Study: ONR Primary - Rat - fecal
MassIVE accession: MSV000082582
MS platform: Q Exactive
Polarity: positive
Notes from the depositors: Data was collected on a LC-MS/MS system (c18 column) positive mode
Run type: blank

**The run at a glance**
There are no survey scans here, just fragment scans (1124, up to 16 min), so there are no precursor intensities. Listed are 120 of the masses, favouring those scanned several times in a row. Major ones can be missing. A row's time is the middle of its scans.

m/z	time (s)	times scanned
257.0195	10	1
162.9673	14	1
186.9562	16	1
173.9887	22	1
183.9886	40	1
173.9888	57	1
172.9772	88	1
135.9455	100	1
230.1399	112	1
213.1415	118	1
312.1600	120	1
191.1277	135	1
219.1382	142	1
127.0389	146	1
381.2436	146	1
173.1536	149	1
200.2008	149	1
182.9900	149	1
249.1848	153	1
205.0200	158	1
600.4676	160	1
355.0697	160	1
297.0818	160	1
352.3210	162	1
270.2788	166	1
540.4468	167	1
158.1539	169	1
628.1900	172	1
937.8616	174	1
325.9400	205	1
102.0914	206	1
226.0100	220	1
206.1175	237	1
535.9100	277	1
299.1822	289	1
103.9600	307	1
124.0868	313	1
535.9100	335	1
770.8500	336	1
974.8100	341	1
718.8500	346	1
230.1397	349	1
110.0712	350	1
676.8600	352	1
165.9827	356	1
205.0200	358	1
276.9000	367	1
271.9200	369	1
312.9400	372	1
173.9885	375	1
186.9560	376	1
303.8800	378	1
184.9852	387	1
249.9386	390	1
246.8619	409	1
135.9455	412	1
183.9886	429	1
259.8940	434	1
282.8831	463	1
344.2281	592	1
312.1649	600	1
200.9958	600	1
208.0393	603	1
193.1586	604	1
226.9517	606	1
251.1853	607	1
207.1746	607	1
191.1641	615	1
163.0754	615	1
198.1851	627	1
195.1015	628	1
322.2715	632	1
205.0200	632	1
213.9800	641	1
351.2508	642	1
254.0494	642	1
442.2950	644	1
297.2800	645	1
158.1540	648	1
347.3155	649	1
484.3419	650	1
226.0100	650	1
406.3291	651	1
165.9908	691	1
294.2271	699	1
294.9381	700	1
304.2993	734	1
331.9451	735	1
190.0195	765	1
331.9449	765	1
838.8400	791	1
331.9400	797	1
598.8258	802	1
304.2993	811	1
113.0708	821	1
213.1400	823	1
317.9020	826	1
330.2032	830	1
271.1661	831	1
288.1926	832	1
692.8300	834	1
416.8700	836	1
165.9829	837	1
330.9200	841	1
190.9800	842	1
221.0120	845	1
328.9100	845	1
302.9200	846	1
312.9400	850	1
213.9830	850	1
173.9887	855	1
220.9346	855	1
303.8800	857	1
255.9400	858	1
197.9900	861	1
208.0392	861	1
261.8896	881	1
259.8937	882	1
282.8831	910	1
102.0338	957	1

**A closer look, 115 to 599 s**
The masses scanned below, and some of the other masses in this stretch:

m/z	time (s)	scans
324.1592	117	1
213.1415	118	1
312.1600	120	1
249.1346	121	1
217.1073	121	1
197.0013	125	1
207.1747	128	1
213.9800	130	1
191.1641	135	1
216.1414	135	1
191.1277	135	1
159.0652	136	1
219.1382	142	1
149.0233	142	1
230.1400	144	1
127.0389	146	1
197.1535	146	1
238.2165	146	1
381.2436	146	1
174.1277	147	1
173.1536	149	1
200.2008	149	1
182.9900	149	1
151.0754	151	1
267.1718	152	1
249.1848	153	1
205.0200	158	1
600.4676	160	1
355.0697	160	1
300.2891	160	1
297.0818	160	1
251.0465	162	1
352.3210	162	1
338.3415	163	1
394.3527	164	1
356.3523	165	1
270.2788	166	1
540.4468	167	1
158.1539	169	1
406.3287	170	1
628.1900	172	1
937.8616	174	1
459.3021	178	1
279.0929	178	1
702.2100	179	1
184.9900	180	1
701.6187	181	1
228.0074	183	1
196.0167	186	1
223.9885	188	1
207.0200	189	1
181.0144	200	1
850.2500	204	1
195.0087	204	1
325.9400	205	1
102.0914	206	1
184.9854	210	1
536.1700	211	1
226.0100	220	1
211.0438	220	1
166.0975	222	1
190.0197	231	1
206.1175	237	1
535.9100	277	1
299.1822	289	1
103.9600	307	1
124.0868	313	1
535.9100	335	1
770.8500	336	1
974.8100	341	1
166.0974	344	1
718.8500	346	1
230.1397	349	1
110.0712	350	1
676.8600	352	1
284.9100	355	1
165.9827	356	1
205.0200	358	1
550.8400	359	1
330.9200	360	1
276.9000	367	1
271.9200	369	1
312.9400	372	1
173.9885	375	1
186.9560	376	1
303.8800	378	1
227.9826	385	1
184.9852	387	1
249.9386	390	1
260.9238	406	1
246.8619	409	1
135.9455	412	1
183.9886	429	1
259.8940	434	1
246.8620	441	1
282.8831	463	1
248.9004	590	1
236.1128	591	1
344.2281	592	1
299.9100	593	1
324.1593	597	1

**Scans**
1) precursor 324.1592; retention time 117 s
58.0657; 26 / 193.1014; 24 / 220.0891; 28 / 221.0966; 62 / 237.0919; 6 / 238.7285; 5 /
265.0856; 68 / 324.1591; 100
The ion is C20H22NO3+. Confidence 1.00.
Peaks: 324.1591 C20H22NO3+ (precursor) | 265.0856 C17H13O3+ (C3H9N lost) | 237.0919 C16H13O2+ (C4H9NO lost) | 221.0966 C16H13O+ | 193.1014 C15H13+ | 58.0657 C3H8N+

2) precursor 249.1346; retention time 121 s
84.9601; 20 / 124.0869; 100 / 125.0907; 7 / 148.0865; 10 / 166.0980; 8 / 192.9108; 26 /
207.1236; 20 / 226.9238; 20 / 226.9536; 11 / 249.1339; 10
Losses from the precursor: C2H2O to 207.1236. Tentative formulas, best first: C12H17N4O2+ 0.12. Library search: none.

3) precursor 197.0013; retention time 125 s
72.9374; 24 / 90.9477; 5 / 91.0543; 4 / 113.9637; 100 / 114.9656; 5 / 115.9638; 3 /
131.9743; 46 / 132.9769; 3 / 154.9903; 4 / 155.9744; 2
Likely inorganic or metal-containing ion. Confidence 0.80.

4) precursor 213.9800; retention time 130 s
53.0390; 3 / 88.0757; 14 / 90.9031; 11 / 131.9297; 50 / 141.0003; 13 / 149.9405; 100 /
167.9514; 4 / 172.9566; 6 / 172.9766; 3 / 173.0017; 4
Likely inorganic or metal-containing ion. Confidence 0.80.

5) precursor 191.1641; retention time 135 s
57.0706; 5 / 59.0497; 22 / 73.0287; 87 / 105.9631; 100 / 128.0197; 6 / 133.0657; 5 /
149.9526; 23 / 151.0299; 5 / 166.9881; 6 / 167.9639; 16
Ion formula probably C10H23O3+. This spectrum alone may not be enough to confirm it. Much of the strong signal is not assigned to this ion.

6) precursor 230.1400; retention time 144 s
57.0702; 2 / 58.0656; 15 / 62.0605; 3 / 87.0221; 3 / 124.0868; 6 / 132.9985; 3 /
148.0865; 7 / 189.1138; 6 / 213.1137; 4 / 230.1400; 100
Ion formula probably C12H16N5+. This spectrum alone may not be enough to confirm it. Confidence 0.74.
Peaks: 230.1400 C12H16N5+ (precursor) | 213.1137 C12H13N4+ (NH3 lost) | 189.1138 C10H13N4+ (C2H3N lost) | 148.0865 C8H10N3+ (C4H6N2 lost) | 124.0868 C6H10N3+ | 58.0656 C3H8N+ | 57.0702 C4H9+

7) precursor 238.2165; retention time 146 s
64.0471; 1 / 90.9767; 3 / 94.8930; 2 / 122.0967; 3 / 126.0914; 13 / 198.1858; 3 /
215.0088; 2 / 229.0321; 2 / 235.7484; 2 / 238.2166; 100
Ion formula probably C15H28NO+. Confidence 0.52.
Peaks: 238.2166 C15H28NO+ (precursor) | 198.1858 C12H24NO+ (C3H4 lost) | 126.0914 C7H12NO+ | 122.0967 C8H12N+

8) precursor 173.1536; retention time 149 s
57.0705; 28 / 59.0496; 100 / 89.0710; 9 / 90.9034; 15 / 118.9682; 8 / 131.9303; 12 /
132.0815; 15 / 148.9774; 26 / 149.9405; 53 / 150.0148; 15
No confident formula. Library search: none.

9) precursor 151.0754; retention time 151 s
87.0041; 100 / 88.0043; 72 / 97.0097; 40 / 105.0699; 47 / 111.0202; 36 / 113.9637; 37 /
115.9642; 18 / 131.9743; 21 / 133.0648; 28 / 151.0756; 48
Losses from the precursor: H2O to 133.0648, CH2O2 to 105.0699. No confident formula. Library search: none.

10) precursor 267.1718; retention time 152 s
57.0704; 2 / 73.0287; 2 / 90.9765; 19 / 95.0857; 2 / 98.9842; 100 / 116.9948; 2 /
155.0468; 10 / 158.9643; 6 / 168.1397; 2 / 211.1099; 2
Tributyl phosphate, CCCCOP(=O)(OCCCC)OCCCC; C12H27O4P, [M+H]+. No standard was run. Confidence 0.92. Class: Organic phosphoric acids and derivatives.
Peaks: 155.0468 C4H12O4P+ | 98.9842 H4O4P+
Ranked candidates for C12H27O4P [M+H]+: 0.92 Tributyl phosphate, CCCCOP(=O)(OCCCC)OCCCC | 0.08 other

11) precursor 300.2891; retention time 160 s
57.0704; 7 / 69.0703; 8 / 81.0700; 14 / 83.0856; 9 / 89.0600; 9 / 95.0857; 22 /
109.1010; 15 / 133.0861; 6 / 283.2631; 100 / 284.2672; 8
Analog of Heptadecanoyl Ethanolamide (CCCCCCCCCCCCCCCCC(=O)NCCO); mass difference -14.0157, -CH2. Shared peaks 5, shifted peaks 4. So [M+H]+ of C18H37NO2. Most simply one CH2 fewer (demethylated form or lower homolog), position undetermined. The link is tentative.
Peaks: 283.2631 C18H35O2+ (NH3 lost) | 109.1010 C8H13+ | 95.0857 C7H11+ | 83.0856 C6H11+ | 81.0700 C6H9+ | 69.0703 C5H9+ | 57.0704 C4H9+

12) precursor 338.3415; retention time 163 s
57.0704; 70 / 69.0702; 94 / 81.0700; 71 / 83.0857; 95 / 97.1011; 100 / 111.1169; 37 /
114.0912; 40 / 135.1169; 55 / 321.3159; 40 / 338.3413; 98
Ion formula probably C22H44NO+. Confidence 0.80.
Peaks: 338.3413 C22H44NO+ (precursor) | 321.3159 C22H41O+ (NH3 lost) | 135.1169 C10H15+ | 114.0912 C6H12NO+ | 111.1169 C8H15+ | 97.1011 C7H13+ | 83.0857 C6H11+ | 81.0700 C6H9+ | 69.0702 C5H9+ | 57.0704 C4H9+

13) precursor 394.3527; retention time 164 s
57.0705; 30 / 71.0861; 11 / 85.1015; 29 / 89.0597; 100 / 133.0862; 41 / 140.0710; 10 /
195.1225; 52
Ion C21H48NO5+, likely [M+NH4]+ of C21H44O5; structure open. Confidence 0.96. Class: Organooxygen compounds.
Peaks: 195.1225 C8H19O5+ | 85.1015 C6H13+ | 71.0861 C5H11+ | 57.0705 C4H9+

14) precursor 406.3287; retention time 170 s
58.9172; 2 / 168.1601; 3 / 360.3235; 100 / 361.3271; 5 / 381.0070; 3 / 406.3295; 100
The ion is C23H45NNaO3+. Another ion of the same compound would help confirm this. Confidence 0.97.
Peaks: 406.3295 C23H45NNaO3+ (precursor) | 360.3235 C22H43NNaO+ (CH2O2 lost)

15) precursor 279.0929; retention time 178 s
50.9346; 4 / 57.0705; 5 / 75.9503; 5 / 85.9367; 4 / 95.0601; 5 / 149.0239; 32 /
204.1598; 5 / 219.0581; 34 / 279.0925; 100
The ion is C18H16OP+.

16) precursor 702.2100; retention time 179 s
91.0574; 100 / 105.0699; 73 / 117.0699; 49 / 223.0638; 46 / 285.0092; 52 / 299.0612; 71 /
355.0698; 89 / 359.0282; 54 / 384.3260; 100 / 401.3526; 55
Likely siloxane background ion. This scan alone may not settle the call. Confidence 0.93.

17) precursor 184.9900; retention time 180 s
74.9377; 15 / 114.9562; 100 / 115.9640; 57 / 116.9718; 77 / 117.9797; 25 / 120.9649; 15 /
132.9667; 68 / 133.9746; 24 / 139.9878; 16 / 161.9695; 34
Likely inorganic or metal-containing ion. Confidence 0.80.

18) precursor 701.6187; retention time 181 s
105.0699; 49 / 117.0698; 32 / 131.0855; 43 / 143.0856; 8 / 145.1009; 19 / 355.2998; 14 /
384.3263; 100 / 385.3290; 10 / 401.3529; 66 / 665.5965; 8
Ion formula probably C44H81N2O4+. Confidence 0.67. Class: Fatty Acyls.
Peaks: 665.5965 C44H77N2O2+ (2 H2O lost) | 401.3529 C26H45N2O+ | 384.3263 C26H42NO+ | 355.2998 C25H39O+ | 145.1009 C11H13+ | 143.0856 C11H11+ | 131.0855 C10H11+ | 117.0698 C9H9+ | 105.0699 C8H9+
Ranked candidates for C44H80N2O4 [M+H]+: 0.37 CCCCCCC(O)CCCCCCCCCCC(=O)NCc1cccc(CNC(=O)CCCCCCCCCCC(O)CCCCCC)c1 | 0.63 other

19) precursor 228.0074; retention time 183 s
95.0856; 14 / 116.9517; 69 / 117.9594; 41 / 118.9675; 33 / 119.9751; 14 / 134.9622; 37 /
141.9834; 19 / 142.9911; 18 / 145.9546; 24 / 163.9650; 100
Likely inorganic or metal-containing ion. Confidence 0.80.

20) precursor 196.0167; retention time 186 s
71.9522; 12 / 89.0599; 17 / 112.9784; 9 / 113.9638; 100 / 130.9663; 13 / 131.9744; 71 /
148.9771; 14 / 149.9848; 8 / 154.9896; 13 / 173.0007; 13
Likely iron adduct ion: FeC6H10N3O+. Confidence 0.50.

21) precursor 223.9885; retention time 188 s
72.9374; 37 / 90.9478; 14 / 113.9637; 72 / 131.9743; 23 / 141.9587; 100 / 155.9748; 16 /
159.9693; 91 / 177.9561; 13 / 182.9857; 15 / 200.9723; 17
Likely inorganic or metal-containing ion. Confidence 0.80.

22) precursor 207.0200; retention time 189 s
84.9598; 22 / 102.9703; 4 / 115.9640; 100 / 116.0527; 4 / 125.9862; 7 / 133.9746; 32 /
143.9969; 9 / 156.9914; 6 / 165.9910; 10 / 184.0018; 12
Likely inorganic or metal-containing ion. Confidence 0.80.

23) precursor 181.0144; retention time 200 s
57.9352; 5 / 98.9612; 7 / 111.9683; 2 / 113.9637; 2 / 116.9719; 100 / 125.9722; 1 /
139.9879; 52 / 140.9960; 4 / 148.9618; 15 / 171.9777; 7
Likely inorganic or metal-containing ion. Confidence 0.80.

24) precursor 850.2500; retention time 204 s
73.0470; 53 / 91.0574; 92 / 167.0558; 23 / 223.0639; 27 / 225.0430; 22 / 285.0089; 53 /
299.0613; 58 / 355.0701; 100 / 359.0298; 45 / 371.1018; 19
Likely siloxane background ion. Confidence 0.95.

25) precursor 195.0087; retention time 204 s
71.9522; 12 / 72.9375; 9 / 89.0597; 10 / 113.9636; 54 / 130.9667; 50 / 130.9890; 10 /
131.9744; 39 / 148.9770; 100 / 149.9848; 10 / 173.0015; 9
Likely inorganic or metal-containing ion. Confidence 0.80.

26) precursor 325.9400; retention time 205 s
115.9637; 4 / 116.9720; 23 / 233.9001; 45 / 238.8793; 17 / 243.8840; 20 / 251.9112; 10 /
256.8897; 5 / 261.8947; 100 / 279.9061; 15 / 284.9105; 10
Likely inorganic or metal-containing ion. Confidence 0.80.

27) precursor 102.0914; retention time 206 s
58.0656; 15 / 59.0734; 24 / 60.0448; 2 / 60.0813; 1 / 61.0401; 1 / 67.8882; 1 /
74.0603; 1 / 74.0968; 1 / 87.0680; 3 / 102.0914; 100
The ion is C5H12NO+. Confidence 0.97. Class: Organonitrogen compounds.
Peaks: 102.0914 C5H12NO+ (precursor) | 60.0813 C3H10N+ (C2H2O lost) | 60.0448 C2H6NO+ (C3H6 lost) | 58.0656 C3H8N+ (C2H4O lost)

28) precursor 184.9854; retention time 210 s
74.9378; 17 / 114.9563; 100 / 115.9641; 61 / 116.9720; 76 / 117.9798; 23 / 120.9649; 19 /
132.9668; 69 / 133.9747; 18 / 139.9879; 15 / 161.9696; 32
Likely inorganic or metal-containing ion. Confidence 0.80.

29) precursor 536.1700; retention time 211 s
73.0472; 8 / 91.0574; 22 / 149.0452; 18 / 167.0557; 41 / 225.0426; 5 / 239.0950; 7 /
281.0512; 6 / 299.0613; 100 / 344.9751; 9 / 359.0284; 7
Likely siloxane background ion. Confidence 0.95.

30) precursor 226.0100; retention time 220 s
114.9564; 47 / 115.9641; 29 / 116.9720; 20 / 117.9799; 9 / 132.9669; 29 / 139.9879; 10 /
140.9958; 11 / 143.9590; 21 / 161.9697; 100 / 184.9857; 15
Likely inorganic or metal-containing ion. Confidence 0.80.

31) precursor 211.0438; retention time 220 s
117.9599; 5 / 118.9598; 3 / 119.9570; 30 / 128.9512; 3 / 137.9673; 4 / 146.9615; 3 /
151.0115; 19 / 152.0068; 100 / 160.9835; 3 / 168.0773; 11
Likely inorganic or metal-containing ion. This scan alone may not settle the call. Confidence 0.78.

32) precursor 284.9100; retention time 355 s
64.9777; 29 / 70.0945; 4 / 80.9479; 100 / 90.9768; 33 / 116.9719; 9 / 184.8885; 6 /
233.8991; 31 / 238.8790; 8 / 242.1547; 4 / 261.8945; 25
Likely inorganic or metal-containing ion. Confidence 0.80.

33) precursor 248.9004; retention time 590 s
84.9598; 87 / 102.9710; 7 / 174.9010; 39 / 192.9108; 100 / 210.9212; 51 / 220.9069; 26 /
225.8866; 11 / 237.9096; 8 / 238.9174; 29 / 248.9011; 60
Likely inorganic or metal-containing ion. Confidence 0.80.

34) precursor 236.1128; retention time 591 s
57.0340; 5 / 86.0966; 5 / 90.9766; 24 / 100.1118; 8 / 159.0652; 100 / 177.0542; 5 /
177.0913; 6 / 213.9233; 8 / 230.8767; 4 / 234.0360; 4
[M+NH4]+ of C9H14O6, probably triacetin, CC(=O)OCC(COC(C)=O)OC(C)=O. Confidence 0.86.
Peaks: 159.0652 C7H11O4+ (C2H7NO2 lost) | 57.0340 C3H5O+
Ranked candidates for C9H14O6 [M+NH4]+: 0.86 triacetin, CC(=O)OCC(COC(C)=O)OC(C)=O | 0.14 other

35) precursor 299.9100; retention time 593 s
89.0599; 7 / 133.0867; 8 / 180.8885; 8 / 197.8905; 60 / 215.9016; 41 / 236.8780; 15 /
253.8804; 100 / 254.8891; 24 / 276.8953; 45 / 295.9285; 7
Likely inorganic or metal-containing ion. Confidence 0.80.

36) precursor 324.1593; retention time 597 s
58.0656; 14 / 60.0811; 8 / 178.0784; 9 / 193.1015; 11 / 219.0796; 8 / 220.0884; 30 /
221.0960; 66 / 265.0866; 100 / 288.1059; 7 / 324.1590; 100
The ion is C20H22NO3+. Confidence 1.00.
Peaks: 324.1590 C20H22NO3+ (precursor) | 265.0866 C17H13O3+ (C3H9N lost) | 221.0960 C16H13O+ | 219.0796 C16H11O+ | 193.1015 C15H13+ | 60.0811 C3H10N+ | 58.0656 C3H8N+

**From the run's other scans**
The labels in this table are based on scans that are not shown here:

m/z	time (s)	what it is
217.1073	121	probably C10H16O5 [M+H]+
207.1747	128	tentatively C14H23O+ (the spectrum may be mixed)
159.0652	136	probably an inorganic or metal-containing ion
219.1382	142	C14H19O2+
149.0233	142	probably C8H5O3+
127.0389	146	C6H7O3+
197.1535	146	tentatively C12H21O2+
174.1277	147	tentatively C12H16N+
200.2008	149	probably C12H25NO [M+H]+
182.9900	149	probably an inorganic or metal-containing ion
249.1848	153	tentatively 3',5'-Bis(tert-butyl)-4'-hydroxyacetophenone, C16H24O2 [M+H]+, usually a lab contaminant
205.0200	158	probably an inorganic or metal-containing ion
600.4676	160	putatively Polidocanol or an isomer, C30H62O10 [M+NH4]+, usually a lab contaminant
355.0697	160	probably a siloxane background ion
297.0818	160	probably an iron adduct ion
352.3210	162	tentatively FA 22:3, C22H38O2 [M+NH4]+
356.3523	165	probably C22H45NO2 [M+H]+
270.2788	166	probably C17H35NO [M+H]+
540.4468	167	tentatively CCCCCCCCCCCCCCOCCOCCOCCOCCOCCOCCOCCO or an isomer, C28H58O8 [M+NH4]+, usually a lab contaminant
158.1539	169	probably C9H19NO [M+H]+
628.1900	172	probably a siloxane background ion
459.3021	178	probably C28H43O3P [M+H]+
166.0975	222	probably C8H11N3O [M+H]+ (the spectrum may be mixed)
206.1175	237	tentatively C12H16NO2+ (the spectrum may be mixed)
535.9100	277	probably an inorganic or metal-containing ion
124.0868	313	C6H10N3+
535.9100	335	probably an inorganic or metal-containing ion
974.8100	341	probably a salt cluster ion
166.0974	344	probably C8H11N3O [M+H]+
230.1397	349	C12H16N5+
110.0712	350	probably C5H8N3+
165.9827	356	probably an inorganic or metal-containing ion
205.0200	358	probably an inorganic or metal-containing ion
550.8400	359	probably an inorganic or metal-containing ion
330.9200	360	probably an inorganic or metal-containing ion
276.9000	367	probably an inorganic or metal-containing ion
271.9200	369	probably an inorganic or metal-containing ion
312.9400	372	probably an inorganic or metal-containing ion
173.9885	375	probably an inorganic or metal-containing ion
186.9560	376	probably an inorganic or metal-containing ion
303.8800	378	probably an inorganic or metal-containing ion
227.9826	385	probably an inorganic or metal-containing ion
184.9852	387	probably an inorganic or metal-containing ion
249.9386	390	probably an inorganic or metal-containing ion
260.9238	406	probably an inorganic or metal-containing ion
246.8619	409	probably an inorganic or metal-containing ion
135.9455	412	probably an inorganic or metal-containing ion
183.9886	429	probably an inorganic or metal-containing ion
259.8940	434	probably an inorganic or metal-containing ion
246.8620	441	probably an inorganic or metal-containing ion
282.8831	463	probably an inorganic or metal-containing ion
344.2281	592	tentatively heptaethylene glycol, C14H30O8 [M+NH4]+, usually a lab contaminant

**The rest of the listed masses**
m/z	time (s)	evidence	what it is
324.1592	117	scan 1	C20H22NO3+
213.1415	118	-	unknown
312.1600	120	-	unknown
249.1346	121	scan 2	unknown
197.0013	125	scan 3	probably an inorganic or metal-containing ion
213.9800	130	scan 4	probably an inorganic or metal-containing ion
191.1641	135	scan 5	tentatively C10H23O3+ (the spectrum may be mixed)
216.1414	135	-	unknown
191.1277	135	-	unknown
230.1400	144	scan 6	tentatively C12H16N5+
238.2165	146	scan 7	tentatively C15H28NO+
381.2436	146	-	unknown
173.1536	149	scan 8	unknown
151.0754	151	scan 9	unknown
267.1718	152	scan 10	Tributyl phosphate, C12H27O4P [M+H]+, usually a lab contaminant
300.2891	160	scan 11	probably C18H37NO2 [M+H]+
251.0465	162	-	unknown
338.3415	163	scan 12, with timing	probably [M+H-H2O]+ of the molecule that gives 356.3523 (C22H45NO2)
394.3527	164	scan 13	probably C21H44O5 [M+NH4]+
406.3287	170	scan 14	probably C23H45NNaO3+
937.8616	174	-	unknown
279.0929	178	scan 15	probably C18H16OP+
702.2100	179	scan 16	probably a siloxane background ion
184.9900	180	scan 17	probably an inorganic or metal-containing ion
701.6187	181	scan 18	tentatively C44H81N2O4+
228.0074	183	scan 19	probably an inorganic or metal-containing ion
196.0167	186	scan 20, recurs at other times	probably an iron adduct ion (perhaps background, or a peak's tail)
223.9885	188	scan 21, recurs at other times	probably an inorganic or metal-containing ion (perhaps background, or a peak's tail)
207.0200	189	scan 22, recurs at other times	probably an inorganic or metal-containing ion (perhaps background, or a peak's tail)
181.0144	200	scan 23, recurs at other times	probably an inorganic or metal-containing ion (perhaps background, or a peak's tail)
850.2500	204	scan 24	probably a siloxane background ion
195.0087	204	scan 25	probably an inorganic or metal-containing ion
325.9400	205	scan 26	probably an inorganic or metal-containing ion
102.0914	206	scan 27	C5H12NO+
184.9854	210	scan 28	probably an inorganic or metal-containing ion
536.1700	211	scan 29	probably a siloxane background ion
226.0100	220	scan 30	probably an inorganic or metal-containing ion
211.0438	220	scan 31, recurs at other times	probably an inorganic or metal-containing ion (perhaps background, or a peak's tail)
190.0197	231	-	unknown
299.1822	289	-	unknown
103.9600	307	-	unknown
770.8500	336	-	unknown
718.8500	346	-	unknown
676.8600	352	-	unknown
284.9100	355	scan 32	probably an inorganic or metal-containing ion
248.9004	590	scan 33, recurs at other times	probably an inorganic or metal-containing ion (perhaps background, or a peak's tail)
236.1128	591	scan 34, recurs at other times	likely triacetin, C9H14O6 [M+NH4]+ (perhaps background, or a peak's tail)
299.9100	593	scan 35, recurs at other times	probably an inorganic or metal-containing ion (perhaps background, or a peak's tail)
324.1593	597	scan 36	C20H22NO3+

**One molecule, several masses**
- At 165 s, 2 masses probably come from one molecule, C22H45NO2: 356.3523 [M+H]+ and 338.3415 [M+H-H2O]+.